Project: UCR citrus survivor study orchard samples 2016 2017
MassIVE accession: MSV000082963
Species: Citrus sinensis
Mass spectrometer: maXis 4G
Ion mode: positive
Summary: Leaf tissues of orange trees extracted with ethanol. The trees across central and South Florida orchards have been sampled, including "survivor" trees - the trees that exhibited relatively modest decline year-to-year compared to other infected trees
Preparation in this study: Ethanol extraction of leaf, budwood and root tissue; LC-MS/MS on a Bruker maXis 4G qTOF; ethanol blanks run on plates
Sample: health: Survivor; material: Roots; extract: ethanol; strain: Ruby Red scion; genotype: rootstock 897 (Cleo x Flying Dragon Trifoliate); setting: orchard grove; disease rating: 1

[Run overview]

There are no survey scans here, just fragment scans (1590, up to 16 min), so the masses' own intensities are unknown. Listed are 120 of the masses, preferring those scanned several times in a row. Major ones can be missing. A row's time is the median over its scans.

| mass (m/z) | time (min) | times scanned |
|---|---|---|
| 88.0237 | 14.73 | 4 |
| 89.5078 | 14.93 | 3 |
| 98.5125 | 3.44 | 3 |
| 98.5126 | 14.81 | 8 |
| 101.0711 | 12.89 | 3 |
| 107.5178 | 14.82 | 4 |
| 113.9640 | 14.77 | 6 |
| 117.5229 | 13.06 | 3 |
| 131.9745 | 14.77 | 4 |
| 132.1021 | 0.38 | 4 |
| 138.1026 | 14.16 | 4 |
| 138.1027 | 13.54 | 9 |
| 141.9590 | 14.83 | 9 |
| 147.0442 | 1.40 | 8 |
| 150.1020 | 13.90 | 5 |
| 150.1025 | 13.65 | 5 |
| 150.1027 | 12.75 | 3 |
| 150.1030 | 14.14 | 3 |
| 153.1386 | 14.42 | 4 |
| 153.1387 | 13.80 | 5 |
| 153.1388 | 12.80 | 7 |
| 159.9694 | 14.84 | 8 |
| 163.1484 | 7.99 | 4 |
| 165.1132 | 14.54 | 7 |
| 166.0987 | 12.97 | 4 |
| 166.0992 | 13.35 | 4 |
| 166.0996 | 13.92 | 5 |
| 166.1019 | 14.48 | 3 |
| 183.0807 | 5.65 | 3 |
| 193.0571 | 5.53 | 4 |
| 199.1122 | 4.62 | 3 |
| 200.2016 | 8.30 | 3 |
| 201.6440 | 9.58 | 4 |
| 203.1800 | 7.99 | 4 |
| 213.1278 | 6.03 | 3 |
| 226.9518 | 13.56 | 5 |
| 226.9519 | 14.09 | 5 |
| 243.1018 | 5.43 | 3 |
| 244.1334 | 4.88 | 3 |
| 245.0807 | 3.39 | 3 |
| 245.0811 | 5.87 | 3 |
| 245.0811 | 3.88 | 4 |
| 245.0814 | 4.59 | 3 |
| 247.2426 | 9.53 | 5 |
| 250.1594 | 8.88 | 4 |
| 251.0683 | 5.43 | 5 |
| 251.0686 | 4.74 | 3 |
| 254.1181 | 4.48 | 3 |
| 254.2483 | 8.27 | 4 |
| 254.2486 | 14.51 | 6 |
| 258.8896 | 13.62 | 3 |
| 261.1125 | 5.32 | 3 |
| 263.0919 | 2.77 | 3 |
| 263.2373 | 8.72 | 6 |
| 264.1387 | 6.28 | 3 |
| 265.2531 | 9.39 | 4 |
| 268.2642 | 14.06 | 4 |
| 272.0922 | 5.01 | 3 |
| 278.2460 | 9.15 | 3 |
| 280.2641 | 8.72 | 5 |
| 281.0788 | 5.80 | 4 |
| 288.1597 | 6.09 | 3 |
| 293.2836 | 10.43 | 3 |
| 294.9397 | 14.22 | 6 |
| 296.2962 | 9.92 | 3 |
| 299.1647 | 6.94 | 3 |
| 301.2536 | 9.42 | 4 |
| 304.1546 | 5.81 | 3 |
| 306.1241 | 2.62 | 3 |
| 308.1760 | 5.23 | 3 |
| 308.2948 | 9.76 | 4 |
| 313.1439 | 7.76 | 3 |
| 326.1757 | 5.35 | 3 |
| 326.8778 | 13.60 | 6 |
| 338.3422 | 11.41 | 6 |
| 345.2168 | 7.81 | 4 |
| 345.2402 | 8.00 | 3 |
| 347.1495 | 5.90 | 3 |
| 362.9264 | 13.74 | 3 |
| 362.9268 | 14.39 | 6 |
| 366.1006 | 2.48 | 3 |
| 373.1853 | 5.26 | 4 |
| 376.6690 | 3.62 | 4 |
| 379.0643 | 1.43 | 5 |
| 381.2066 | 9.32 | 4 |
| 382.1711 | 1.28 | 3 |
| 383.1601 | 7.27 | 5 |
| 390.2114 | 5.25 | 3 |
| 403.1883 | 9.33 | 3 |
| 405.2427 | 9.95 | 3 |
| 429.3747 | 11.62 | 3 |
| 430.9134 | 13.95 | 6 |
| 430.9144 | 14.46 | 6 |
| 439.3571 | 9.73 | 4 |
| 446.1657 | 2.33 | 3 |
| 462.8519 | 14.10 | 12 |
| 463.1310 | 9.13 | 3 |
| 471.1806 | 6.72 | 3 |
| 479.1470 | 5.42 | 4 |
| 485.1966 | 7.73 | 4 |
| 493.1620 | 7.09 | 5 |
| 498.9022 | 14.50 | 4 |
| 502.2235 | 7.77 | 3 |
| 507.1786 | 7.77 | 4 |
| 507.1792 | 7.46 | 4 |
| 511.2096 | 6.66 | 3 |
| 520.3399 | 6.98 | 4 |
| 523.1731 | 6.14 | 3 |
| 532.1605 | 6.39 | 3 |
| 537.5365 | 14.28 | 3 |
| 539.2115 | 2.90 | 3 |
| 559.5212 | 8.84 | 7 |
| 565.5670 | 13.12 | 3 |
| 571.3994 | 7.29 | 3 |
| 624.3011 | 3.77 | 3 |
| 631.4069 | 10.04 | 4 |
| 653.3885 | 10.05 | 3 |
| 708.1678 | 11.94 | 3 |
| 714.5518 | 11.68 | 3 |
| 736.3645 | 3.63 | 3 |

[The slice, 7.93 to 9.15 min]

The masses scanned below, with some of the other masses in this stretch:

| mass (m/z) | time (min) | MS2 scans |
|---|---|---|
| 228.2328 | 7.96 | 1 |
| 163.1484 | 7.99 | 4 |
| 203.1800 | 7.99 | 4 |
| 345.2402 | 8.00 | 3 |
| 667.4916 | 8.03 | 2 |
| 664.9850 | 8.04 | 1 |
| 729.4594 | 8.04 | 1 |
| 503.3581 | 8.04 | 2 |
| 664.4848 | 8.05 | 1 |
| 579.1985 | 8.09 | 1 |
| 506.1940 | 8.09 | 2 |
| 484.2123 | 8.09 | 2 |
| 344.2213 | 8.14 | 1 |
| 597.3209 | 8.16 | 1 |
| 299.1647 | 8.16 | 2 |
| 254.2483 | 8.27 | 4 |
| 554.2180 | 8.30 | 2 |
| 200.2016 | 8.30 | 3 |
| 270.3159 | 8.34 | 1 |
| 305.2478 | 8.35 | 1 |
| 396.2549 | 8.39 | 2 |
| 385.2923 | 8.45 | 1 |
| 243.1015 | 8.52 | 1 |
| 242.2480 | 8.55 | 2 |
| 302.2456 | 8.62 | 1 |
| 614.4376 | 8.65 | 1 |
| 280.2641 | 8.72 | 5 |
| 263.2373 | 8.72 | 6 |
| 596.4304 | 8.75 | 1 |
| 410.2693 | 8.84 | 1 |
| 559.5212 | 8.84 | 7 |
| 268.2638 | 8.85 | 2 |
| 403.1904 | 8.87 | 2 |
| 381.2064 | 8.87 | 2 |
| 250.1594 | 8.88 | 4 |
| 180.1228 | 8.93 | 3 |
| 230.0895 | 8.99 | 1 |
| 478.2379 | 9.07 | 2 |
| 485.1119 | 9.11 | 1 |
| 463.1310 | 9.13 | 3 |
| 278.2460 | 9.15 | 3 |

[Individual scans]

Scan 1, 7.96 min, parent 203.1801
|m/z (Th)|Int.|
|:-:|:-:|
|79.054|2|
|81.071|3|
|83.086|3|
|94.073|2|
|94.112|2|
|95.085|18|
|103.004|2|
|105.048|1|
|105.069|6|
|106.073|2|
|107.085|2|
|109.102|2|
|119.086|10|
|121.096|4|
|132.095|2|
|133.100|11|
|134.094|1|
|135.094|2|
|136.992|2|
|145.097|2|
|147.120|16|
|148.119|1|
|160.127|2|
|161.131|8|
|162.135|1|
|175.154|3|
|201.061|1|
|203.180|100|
The ion is C15H23+.

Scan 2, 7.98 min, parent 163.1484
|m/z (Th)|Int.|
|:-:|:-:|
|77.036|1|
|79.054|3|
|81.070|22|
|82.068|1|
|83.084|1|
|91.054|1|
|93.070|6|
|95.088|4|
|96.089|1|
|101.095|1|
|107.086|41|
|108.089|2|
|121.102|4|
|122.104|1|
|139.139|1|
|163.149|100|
The ion is C12H19+.

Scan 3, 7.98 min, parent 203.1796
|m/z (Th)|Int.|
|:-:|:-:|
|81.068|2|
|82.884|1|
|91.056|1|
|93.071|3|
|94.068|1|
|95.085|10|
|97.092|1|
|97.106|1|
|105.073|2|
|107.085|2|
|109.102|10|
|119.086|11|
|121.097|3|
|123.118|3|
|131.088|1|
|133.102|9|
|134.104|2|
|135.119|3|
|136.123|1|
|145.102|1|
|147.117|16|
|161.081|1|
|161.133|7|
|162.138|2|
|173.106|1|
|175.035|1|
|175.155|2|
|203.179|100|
Assigned product ions: 147.117 C11H15+, 119.086 C9H11+, 95.085 C7H11+. The ion is C15H23+.

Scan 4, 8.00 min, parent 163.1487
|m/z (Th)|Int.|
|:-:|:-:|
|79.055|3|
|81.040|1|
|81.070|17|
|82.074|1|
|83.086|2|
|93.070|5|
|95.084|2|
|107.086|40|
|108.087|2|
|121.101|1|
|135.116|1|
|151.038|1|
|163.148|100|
The ion is C12H19+.

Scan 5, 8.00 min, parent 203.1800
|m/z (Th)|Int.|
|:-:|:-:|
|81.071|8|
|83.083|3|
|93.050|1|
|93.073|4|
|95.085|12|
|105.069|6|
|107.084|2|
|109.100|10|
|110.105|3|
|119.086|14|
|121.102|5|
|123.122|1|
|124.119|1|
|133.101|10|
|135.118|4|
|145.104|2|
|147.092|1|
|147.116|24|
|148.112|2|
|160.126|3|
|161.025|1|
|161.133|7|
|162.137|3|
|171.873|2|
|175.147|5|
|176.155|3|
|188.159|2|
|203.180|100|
The ion is C15H23+.

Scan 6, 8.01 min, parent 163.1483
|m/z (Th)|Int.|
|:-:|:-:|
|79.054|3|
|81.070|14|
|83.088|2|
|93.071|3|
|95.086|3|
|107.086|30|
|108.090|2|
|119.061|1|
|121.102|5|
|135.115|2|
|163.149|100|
The ion is C12H19+.

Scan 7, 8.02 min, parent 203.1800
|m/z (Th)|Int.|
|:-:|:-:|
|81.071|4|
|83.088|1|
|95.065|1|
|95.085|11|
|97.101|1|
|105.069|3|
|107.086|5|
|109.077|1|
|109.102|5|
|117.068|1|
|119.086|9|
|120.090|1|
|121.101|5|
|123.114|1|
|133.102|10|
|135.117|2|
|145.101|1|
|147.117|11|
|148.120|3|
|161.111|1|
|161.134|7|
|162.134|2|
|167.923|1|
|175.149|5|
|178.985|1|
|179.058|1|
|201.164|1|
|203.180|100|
The ion is C15H23+.

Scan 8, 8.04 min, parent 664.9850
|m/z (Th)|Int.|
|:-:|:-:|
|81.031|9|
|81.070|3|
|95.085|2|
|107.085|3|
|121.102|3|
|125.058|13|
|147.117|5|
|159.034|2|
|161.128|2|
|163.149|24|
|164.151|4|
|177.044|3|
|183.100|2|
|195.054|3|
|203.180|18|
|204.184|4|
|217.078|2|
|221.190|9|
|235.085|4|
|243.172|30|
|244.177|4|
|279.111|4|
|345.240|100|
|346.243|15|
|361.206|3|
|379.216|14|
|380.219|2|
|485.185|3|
By mass alone: 163.149 C12H19+, 147.117 C11H15+. No confident formula. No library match.

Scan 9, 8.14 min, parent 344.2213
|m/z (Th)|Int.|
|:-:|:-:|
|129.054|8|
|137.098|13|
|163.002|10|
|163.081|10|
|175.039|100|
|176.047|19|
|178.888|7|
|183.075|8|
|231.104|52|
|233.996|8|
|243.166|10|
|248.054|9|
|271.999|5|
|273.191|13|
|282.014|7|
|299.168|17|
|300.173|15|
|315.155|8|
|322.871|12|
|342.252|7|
Assigned ions: 175.039 C10H7O3+, 129.054 C6H9O3+. Tentative composition C21H30NO3+.

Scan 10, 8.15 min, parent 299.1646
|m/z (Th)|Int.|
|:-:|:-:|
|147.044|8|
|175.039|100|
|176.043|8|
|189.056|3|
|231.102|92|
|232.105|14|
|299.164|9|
Assigned ions: 231.102 C14H15O3+, 175.039 C10H7O3+, 147.044 C9H7O2+. The ion is C19H23O3+. Class: Coumarins and derivatives.

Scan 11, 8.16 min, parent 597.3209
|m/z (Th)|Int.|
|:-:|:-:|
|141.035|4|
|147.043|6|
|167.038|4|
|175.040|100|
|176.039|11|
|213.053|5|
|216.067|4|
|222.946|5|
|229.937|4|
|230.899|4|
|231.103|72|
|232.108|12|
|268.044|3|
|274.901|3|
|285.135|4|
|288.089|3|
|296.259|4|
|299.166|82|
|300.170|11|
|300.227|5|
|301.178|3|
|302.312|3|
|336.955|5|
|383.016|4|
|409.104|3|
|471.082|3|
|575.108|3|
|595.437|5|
The ion is C38H45O6+.

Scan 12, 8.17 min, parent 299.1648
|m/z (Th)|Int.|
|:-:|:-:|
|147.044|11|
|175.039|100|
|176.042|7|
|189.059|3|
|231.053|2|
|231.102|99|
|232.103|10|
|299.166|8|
The ion is C19H23O3+. Class: Coumarins and derivatives.

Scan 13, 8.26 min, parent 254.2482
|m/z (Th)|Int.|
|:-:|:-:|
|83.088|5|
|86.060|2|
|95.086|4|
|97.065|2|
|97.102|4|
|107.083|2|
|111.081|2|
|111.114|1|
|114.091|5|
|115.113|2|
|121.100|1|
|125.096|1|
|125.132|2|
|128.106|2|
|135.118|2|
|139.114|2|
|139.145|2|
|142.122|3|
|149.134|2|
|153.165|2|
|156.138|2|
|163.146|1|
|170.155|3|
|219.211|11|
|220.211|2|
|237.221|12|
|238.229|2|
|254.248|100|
Precursor loses NH3 to 237.221, H2O + NH3 to 219.211. Assigned product ions: 237.221 C16H29O+, 219.211 C16H27+, 170.155 C10H20NO+, 114.091 C6H12NO+, 97.102 C7H13+, 95.086 C7H11+. A weak lead: FA 16:1 amide, C16H31NO, [M+H]+.

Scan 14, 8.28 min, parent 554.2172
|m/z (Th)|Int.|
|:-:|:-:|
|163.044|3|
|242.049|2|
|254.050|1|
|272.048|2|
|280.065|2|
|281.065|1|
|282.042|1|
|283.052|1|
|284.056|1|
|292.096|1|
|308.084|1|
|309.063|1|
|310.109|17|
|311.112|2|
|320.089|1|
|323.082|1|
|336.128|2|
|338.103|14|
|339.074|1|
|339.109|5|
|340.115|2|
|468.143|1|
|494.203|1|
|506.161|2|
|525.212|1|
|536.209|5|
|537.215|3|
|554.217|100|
Precursor loses H2O to 536.209. Ranked ion formulas (unconfirmed): C30H36NO7S+ 0.13; C25H36N3O9S+ 0.09. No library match.

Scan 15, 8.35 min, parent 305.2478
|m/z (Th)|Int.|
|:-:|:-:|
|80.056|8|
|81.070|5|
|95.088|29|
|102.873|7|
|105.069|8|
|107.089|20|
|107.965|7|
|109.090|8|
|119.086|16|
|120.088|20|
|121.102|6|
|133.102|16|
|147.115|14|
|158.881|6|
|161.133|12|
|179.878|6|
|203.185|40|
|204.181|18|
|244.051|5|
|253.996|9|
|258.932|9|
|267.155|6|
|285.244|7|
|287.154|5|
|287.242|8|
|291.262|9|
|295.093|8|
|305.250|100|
By mass alone: 161.133 C12H17+, 133.102 C10H13+, 121.102 C9H13+, 119.086 C9H11+, 81.070 C6H9+. No confident formula. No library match.

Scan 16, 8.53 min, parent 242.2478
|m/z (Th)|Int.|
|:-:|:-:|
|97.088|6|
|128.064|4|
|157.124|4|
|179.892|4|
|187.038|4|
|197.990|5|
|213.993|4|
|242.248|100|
Tentative composition C15H32NO+. This scan alone may not settle the call.

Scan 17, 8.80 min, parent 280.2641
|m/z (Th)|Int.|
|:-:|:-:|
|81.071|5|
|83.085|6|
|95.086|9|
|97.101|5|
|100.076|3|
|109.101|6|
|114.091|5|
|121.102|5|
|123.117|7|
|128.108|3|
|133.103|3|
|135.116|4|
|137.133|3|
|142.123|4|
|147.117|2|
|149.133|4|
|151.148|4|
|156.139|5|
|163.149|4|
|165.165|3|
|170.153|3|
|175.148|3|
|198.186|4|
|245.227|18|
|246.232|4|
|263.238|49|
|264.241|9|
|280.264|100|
The ion is C18H34NO+.

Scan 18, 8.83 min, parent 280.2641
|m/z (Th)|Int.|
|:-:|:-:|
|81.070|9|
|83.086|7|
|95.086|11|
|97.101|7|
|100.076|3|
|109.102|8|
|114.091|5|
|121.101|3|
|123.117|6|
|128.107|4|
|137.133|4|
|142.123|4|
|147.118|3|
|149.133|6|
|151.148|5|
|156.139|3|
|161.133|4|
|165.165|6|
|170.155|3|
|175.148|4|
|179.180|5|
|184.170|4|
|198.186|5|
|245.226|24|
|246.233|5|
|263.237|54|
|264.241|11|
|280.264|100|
The ion is C18H34NO+.

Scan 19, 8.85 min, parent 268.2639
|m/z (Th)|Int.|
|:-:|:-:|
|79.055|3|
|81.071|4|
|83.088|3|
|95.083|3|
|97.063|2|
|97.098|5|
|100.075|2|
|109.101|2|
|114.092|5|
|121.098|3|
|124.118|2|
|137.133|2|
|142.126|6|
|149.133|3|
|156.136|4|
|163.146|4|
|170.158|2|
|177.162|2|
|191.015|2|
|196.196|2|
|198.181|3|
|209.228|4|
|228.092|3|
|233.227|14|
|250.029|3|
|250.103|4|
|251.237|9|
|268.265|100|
Precursor loses NH3 to 251.237, H2O + NH3 to 233.227. Fragment formulas: 251.237 C17H31O+, 233.227 C17H29+, 114.092 C6H12NO+, 109.101 C8H13+, 81.071 C6H9+, 79.055 C6H7+. A weak lead: FA 17:1 amide, C17H33NO, [M+H]+.

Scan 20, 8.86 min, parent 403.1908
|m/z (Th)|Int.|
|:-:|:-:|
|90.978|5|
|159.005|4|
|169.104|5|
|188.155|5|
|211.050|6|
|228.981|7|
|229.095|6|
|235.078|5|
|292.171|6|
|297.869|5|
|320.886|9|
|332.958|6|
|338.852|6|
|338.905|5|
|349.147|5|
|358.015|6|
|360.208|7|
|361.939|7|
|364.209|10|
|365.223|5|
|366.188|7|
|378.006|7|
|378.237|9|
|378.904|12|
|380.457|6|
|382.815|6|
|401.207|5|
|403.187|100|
Tentative composition C24H28NaO4+. This ion alone may not settle the call.

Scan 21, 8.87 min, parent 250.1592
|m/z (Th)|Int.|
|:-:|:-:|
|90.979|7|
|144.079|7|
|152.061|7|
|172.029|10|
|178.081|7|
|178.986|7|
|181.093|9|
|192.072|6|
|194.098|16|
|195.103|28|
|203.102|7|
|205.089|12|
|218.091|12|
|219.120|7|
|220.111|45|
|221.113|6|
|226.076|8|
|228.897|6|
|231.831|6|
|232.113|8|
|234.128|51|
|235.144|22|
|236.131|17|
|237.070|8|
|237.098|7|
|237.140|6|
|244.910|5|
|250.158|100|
C18H20N+; most likely C18H19N as [M+H]+. No structure assigned.

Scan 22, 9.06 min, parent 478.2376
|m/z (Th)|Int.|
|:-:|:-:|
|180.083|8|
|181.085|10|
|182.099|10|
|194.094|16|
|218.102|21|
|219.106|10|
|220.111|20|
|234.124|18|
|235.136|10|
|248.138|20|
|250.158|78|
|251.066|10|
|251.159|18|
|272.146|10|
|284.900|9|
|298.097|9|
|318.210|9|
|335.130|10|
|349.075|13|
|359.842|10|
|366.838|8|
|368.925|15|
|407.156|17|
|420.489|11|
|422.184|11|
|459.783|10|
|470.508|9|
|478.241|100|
Reads as siloxane background ion. This scan alone may not settle the call.

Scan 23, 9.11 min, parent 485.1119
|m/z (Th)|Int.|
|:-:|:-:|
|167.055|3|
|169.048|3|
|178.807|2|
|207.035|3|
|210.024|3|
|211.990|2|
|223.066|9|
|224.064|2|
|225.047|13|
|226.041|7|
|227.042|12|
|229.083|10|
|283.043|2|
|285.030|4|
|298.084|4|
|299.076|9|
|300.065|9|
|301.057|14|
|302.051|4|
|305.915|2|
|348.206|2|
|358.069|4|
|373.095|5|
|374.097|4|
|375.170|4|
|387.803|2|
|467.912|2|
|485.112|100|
Reads as siloxane background ion.

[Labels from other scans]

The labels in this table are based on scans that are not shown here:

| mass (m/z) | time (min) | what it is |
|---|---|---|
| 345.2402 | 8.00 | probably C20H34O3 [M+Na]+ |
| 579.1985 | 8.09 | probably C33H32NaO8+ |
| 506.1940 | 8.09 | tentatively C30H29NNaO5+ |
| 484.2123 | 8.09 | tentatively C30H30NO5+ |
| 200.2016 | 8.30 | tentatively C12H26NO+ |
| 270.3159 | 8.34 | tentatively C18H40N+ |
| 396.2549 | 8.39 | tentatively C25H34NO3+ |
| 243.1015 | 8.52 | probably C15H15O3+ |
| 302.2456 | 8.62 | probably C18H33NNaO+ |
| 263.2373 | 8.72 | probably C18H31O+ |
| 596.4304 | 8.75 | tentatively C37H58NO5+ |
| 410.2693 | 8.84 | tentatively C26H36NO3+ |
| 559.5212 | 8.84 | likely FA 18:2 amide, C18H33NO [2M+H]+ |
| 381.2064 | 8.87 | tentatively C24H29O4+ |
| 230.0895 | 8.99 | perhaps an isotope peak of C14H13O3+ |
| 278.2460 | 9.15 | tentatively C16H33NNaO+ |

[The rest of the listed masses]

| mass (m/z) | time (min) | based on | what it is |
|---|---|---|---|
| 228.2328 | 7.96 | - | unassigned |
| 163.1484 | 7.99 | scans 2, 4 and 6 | C12H19+ |
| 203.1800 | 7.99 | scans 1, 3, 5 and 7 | C15H23+ |
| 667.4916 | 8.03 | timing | probably [2M+Na]+ of the molecule that gives 345.2402 (C20H34O3) |
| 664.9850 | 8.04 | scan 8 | unassigned |
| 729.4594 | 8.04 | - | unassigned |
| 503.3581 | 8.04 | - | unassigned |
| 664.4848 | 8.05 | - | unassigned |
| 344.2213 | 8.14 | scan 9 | tentatively C21H30NO3+ |
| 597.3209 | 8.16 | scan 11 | C38H45O6+ |
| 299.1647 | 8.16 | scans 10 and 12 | C19H23O3+ |
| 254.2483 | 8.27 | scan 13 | tentatively FA 16:1 amide, C16H31NO [M+H]+ |
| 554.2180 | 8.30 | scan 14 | unassigned |
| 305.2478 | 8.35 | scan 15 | unassigned |
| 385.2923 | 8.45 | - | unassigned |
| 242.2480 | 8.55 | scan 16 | tentatively C15H32NO+ |
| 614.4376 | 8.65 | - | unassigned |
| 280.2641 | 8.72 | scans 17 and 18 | C18H34NO+ |
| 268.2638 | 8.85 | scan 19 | tentatively FA 17:1 amide, C17H33NO [M+H]+, usually a lab contaminant |
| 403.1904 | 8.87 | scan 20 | tentatively C24H28NaO4+ |
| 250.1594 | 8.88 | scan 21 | probably C18H19N [M+H]+ |
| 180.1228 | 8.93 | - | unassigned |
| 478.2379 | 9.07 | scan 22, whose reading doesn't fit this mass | unassigned |
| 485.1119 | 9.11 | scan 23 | probably a siloxane background ion |
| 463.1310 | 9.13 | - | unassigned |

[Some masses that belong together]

- At 8.00 min, 2 masses probably come from one molecule, C20H34O3: 345.2402 [M+Na]+ and 667.4916 [2M+Na]+.